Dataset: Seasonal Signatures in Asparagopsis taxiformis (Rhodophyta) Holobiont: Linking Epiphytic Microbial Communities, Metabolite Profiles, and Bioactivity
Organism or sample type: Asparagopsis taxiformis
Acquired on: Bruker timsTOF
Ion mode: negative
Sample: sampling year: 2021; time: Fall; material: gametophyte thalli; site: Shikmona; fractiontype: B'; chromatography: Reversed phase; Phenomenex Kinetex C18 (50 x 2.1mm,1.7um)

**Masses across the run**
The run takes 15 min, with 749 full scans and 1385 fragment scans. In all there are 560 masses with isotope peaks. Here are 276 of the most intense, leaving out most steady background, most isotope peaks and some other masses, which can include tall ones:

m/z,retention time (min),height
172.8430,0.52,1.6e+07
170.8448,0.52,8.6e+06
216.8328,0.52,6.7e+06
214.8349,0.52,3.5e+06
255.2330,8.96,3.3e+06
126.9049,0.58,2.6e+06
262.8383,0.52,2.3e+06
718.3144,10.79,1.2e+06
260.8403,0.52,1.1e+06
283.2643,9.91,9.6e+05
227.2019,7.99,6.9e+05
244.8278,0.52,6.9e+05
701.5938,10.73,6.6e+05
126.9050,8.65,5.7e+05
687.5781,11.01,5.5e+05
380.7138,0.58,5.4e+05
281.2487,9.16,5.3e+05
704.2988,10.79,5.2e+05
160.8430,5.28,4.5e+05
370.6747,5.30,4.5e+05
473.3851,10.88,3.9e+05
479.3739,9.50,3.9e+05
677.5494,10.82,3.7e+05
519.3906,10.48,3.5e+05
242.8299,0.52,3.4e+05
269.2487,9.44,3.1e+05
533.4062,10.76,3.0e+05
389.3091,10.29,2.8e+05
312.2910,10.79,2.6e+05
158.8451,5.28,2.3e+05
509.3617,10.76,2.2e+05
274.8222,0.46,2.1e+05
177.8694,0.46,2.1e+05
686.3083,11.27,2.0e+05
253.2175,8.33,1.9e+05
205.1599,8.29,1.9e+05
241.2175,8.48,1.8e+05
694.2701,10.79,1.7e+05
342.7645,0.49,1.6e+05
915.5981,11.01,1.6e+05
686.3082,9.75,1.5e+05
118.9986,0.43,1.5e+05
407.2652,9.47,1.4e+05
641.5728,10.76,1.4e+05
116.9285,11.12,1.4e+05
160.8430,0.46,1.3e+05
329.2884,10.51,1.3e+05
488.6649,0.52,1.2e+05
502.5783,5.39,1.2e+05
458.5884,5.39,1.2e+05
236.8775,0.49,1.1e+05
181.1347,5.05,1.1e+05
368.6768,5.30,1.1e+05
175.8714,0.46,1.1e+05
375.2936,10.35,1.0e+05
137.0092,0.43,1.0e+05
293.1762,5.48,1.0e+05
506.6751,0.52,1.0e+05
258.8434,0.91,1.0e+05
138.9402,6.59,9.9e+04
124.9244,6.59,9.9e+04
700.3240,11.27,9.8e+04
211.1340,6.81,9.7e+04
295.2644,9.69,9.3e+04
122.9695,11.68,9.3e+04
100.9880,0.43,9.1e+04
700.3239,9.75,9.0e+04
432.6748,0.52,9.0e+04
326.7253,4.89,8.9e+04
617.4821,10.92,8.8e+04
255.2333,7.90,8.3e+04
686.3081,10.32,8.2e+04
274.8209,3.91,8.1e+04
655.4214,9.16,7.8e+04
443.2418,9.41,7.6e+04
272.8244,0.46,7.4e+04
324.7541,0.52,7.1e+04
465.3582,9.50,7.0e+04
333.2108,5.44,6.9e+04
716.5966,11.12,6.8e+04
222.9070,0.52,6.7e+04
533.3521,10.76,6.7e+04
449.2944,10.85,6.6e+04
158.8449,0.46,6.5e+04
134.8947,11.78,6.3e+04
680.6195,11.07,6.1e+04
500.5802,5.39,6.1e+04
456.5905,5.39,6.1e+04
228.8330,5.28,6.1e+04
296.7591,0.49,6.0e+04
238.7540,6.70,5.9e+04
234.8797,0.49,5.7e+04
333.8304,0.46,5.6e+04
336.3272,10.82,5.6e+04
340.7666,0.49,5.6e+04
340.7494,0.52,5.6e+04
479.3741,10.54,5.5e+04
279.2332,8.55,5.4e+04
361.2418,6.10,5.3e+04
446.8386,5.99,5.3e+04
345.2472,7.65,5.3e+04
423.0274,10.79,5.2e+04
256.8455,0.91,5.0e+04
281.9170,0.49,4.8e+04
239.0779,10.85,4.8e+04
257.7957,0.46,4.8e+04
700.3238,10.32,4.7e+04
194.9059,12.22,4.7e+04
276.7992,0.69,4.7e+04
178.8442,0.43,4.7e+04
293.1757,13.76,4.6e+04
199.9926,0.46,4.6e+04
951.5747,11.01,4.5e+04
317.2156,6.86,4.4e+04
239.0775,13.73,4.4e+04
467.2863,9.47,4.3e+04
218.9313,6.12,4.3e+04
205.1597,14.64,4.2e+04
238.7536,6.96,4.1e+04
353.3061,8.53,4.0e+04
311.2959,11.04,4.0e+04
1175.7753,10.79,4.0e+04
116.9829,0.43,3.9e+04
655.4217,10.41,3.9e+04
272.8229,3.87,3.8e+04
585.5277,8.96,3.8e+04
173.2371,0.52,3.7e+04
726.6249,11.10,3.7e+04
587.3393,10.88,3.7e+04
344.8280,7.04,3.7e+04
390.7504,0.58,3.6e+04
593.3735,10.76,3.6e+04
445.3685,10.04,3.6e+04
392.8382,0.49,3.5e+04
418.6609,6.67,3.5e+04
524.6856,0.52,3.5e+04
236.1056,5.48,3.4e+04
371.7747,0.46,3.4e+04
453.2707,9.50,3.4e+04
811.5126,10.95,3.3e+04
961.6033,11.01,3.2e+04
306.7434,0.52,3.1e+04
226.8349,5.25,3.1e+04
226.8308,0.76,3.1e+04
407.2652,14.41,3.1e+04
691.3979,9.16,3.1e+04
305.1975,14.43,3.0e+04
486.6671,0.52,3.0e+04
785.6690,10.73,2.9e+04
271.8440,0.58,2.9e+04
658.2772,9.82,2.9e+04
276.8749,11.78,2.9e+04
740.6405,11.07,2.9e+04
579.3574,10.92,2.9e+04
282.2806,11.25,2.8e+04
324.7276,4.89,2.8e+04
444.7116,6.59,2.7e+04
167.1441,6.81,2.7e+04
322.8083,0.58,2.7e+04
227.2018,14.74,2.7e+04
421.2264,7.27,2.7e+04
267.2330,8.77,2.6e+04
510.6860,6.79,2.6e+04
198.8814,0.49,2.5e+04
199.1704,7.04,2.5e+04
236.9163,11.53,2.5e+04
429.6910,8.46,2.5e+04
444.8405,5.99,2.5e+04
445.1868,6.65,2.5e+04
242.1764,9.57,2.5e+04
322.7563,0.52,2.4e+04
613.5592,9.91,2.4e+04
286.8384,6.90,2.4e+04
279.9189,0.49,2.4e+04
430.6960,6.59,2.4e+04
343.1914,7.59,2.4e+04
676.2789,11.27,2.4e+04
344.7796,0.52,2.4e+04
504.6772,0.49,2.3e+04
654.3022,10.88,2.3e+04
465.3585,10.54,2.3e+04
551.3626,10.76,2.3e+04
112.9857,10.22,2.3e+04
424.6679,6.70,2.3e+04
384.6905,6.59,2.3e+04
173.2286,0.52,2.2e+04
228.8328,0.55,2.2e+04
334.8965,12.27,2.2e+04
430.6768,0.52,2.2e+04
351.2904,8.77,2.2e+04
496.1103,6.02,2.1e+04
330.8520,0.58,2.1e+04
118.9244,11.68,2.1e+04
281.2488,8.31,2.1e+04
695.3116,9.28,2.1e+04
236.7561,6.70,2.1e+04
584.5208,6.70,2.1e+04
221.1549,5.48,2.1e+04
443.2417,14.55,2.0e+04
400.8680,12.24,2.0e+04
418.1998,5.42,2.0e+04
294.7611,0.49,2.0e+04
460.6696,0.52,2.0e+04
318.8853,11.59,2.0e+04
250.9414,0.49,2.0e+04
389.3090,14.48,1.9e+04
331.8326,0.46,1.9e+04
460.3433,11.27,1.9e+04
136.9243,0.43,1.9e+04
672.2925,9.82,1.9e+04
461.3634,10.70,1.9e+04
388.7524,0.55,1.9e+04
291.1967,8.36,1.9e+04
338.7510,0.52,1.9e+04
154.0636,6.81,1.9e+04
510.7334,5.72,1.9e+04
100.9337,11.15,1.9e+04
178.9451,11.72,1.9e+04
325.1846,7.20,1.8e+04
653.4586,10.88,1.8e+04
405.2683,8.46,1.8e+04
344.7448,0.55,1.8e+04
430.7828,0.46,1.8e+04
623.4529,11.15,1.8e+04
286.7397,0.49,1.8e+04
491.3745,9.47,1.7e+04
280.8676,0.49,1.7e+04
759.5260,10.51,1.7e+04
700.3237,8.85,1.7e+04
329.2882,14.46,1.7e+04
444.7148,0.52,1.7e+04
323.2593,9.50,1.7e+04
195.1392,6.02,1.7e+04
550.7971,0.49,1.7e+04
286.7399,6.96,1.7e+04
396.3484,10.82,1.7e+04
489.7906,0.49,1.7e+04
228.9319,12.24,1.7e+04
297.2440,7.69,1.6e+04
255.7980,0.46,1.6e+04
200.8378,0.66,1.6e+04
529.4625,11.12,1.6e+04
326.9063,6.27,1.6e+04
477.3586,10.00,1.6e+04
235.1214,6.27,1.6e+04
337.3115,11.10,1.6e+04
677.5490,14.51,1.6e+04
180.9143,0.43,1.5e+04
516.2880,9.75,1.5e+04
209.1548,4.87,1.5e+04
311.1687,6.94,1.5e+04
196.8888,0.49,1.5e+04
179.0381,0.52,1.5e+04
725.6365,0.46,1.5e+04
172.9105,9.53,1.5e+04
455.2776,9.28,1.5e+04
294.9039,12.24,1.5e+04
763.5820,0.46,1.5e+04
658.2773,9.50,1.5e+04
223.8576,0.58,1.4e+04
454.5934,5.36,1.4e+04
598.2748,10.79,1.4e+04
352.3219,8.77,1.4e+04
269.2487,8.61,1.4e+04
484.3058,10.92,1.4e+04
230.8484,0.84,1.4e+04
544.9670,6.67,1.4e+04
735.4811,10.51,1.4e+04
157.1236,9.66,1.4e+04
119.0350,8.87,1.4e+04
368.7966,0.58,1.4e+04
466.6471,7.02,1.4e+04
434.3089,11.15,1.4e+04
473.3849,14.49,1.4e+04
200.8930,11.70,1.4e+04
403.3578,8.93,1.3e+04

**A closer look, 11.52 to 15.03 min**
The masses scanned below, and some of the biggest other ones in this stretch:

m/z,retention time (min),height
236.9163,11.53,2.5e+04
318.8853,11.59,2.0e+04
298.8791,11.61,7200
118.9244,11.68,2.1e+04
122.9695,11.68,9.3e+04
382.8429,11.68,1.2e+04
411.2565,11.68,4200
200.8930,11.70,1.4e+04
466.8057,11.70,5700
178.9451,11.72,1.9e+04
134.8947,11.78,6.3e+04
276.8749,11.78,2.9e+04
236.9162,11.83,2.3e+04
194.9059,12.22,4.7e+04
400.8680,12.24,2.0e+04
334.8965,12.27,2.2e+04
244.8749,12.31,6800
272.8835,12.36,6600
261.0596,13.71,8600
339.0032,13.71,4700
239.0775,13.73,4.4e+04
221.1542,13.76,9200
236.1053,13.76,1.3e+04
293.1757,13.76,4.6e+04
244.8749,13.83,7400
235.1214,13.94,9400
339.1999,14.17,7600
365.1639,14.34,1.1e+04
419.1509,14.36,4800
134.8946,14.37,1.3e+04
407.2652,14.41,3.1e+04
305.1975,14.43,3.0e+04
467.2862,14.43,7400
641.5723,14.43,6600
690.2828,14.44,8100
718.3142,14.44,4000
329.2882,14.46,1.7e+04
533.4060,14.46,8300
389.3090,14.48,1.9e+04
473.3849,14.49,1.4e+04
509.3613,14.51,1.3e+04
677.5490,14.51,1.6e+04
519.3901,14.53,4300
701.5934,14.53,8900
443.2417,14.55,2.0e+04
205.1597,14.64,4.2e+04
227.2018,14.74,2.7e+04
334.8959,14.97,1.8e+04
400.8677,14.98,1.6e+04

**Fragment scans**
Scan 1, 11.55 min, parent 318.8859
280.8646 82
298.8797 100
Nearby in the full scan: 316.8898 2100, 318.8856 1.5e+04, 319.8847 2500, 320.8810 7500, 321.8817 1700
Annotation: Likely inorganic or metal-containing ion. This scan alone may not settle the call. (p = 0.78)

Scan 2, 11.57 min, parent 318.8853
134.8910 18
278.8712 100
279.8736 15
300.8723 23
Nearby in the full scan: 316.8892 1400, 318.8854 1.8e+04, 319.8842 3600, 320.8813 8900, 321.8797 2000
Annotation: Likely inorganic or metal-containing ion. This scan alone may not settle the call. (p = 0.78)

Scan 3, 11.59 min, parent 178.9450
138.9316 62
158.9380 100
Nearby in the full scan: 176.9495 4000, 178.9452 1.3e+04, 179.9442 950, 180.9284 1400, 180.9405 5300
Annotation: Likely inorganic or metal-containing ion. This scan alone may not settle the call. (p = 0.78)

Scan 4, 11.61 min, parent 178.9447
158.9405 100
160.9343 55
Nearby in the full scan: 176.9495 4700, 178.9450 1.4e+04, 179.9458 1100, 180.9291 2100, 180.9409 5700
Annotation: Likely inorganic or metal-containing ion. (p = 0.80)

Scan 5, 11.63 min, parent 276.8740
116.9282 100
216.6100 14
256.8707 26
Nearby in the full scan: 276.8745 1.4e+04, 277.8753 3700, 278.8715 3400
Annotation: Likely inorganic or metal-containing ion. This scan alone may not settle the call. (p = 0.78)

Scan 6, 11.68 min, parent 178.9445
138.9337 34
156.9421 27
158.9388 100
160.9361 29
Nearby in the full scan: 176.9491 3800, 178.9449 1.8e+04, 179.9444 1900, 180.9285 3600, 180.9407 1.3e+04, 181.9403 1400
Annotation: Likely inorganic or metal-containing ion. This scan alone may not settle the call. (p = 0.78)

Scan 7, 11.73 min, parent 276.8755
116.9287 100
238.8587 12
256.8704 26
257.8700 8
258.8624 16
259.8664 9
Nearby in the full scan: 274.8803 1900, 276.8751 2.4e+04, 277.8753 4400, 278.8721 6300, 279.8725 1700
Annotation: Likely inorganic or metal-containing ion. (p = 0.80)

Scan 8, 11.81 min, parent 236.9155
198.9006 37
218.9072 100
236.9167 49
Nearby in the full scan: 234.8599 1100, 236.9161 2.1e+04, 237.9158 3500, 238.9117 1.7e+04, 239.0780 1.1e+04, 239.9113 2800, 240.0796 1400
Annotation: Likely inorganic or metal-containing ion. This scan alone may not settle the call. (p = 0.78)

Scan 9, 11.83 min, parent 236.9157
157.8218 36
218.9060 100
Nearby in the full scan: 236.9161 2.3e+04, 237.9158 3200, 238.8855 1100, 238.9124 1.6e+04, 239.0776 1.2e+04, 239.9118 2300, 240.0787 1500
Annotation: Likely inorganic or metal-containing ion. This scan alone may not settle the call. (p = 0.78)

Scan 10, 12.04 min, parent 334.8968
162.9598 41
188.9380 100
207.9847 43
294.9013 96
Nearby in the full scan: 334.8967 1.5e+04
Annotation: Likely inorganic or metal-containing ion. This scan alone may not settle the call. (p = 0.78)

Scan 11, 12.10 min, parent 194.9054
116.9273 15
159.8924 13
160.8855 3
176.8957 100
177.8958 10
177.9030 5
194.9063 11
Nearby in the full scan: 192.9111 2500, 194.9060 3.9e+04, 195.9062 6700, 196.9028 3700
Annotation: Likely inorganic or metal-containing ion. (p = 0.80)

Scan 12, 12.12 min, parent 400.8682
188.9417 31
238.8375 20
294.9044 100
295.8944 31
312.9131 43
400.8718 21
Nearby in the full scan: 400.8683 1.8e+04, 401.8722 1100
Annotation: Likely inorganic or metal-containing ion. (p = 0.80)

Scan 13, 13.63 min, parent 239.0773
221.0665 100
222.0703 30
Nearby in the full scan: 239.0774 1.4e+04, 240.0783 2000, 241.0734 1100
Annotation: Likely formula C8H16O8 ([M-H]-, ion C8H15O8-). This scan alone may not settle the call. (p = 0.78).
Annotated peaks: 221.0665 = C8H13O7- (loss of H2O)

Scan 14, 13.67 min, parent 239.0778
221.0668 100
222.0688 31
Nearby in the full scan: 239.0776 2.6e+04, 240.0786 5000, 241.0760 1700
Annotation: Likely formula C8H16O8 ([M-H]-, ion C8H15O8-). This scan alone may not settle the call. (p = 0.78).
Annotated peaks: 221.0668 = C8H13O7- (loss of H2O)

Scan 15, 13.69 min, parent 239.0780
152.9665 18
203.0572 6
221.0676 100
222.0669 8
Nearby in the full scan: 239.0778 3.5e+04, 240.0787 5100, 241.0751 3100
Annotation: Likely formula C8H16O8 ([M-H]-, ion C8H15O8-). This scan alone may not settle the call. (p = 0.78).
Annotated peaks: 203.0572 = C8H11O6- (loss of 2 H2O) | 221.0676 = C8H13O7- (loss of H2O)

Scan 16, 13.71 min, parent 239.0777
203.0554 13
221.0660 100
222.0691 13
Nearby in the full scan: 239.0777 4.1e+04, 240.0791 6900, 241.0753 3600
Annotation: Likely formula C8H16O8 ([M-H]-, ion C8H15O8-). This scan alone may not settle the call. (p = 0.77).
Annotated peaks: 203.0554 = C8H11O6- (loss of 2 H2O) | 221.0660 = C8H13O7- (loss of H2O)
Candidates for C8H16O8 [M-H]-, with the chance of each: 3,4,5,6,7,8-hexahydroxyoctanoic acid, O=C(O)CC(O)C(O)C(O)C(O)C(O)CO 5% | cyclooctane-1,2,3,4,5,6,7,8-octol, OC1C(O)C(O)C(O)C(O)C(O)C(O)C1O 5% | 2,4,5,6,7,8-hexahydroxyoctanoic acid, O=C(O)C(O)CC(O)C(O)C(O)C(O)CO (in silico) 3% | other 87%

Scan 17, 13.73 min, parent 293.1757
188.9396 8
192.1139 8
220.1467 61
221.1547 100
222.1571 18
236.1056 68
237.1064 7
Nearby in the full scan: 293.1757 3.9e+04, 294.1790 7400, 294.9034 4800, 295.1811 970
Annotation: Tentatively CC(C)(C)C1=CC(O)(CCC(=O)O)C=C(C(C)(C)C)C1=O or a related isomer (C17H26O4, [M-H]-). (p = 0.51).
Annotated peaks: 220.1467 = C14H20O2-• | 221.1547 = C14H21O2- (loss of C3H4O2) | 236.1056 = C13H16O4-•
Candidates for C17H26O4 [M-H]-, with the chance of each: CC(C)(C)C1=CC(O)(CCC(=O)O)C=C(C(C)(C)C)C1=O 34% | 2-(3,5-ditert-butyl-4-hydroxyphenoxy)propanoic acid, CC(Oc1cc(C(C)(C)C)c(O)c(C(C)(C)C)c1)C(=O)O 10% | other 56%

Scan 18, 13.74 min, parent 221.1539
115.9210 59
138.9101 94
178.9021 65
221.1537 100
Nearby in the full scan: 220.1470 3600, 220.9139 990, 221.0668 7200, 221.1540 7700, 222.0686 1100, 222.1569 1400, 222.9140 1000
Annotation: Elutes with scan 17, which has this ion among its fragments, so it may be a piece broken off in the ion source. Without that clue: Tentative composition C14H21O2-. This scan alone may not settle the call. Much of the strong signal is not assigned to this ion. The spectrum may be mixed.

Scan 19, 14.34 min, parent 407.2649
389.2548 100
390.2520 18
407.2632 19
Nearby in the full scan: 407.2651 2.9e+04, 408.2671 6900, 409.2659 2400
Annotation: Tentative composition C20H39O8-. This scan alone may not settle the call. (p = 0.80).
Annotated peaks: 389.2548 = C20H37O7- (loss of H2O) | 407.2632 = C20H39O8- (precursor)

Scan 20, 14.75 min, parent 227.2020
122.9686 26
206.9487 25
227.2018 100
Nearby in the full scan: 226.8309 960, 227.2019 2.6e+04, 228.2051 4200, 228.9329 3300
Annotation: Tentative composition C14H27O2-.

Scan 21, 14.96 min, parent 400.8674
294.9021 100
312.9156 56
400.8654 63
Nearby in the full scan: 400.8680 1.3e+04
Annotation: Likely inorganic or metal-containing ion. This scan alone may not settle the call. (p = 0.78)

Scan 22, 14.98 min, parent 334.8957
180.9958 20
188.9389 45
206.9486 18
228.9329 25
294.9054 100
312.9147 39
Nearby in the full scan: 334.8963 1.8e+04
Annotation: Likely inorganic or metal-containing ion. (p = 0.80)

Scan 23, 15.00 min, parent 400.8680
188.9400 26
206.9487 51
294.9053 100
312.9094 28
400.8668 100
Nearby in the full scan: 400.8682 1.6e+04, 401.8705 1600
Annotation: Likely inorganic or metal-containing ion. (p = 0.80)

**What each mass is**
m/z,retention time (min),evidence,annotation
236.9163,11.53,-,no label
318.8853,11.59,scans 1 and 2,probably an inorganic or metal-containing ion
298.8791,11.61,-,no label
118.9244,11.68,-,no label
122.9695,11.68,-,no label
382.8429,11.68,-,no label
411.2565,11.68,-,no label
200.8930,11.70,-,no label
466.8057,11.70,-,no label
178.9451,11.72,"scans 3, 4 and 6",probably an inorganic or metal-containing ion
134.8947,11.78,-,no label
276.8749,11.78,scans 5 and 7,probably an inorganic or metal-containing ion
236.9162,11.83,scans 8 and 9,probably an inorganic or metal-containing ion
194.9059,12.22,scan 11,probably an inorganic or metal-containing ion
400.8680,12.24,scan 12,probably an inorganic or metal-containing ion
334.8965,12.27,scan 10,probably an inorganic or metal-containing ion
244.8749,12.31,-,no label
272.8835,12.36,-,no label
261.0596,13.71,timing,probably [M+Na-2H]- of the molecule that gives 239.0775 (C8H16O8)
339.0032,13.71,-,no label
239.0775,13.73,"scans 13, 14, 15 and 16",probably C8H16O8 [M-H]-
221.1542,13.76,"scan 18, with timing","C14H21O2-, probably an in-source fragment of the molecule that gives 293.1757 (tentatively CC(C)(C)C1=CC(O)(CCC(=O)O)C=C(C(C)(C)C)C1=O or an isomer), usually a lab contaminant"
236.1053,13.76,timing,"probably an in-source fragment of the molecule that gives 293.1757 (tentatively CC(C)(C)C1=CC(O)(CCC(=O)O)C=C(C(C)(C)C)C1=O or an isomer), usually a lab contaminant"
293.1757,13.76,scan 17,"tentatively CC(C)(C)C1=CC(O)(CCC(=O)O)C=C(C(C)(C)C)C1=O or an isomer, C17H26O4 [M-H]-, usually a lab contaminant"
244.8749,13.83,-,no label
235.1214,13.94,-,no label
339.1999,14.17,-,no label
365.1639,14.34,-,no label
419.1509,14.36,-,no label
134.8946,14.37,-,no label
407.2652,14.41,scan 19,tentatively C20H39O8-
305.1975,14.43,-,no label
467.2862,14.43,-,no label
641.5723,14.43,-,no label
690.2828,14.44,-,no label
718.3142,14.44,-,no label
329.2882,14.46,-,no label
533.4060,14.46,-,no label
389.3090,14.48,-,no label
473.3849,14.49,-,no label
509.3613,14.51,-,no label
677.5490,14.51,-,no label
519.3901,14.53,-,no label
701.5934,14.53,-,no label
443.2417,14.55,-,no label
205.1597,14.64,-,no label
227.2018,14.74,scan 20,tentatively C14H27O2-
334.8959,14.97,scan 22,probably an inorganic or metal-containing ion
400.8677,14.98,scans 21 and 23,probably an inorganic or metal-containing ion

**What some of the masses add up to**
- At 13.73 min, 2 masses probably come from one molecule, C8H16O8: 239.0775 [M-H]- and 261.0596 [M+Na-2H]-.
- At 13.76 min, 3 masses probably come from one molecule, tentatively CC(C)(C)C1=CC(O)(CCC(=O)O)C=C(C(C)(C)C)C1=O or an isomer (C17H26O4), usually a lab contaminant: 293.1757 [M-H]-, 221.1542 fragment and 236.1053 fragment.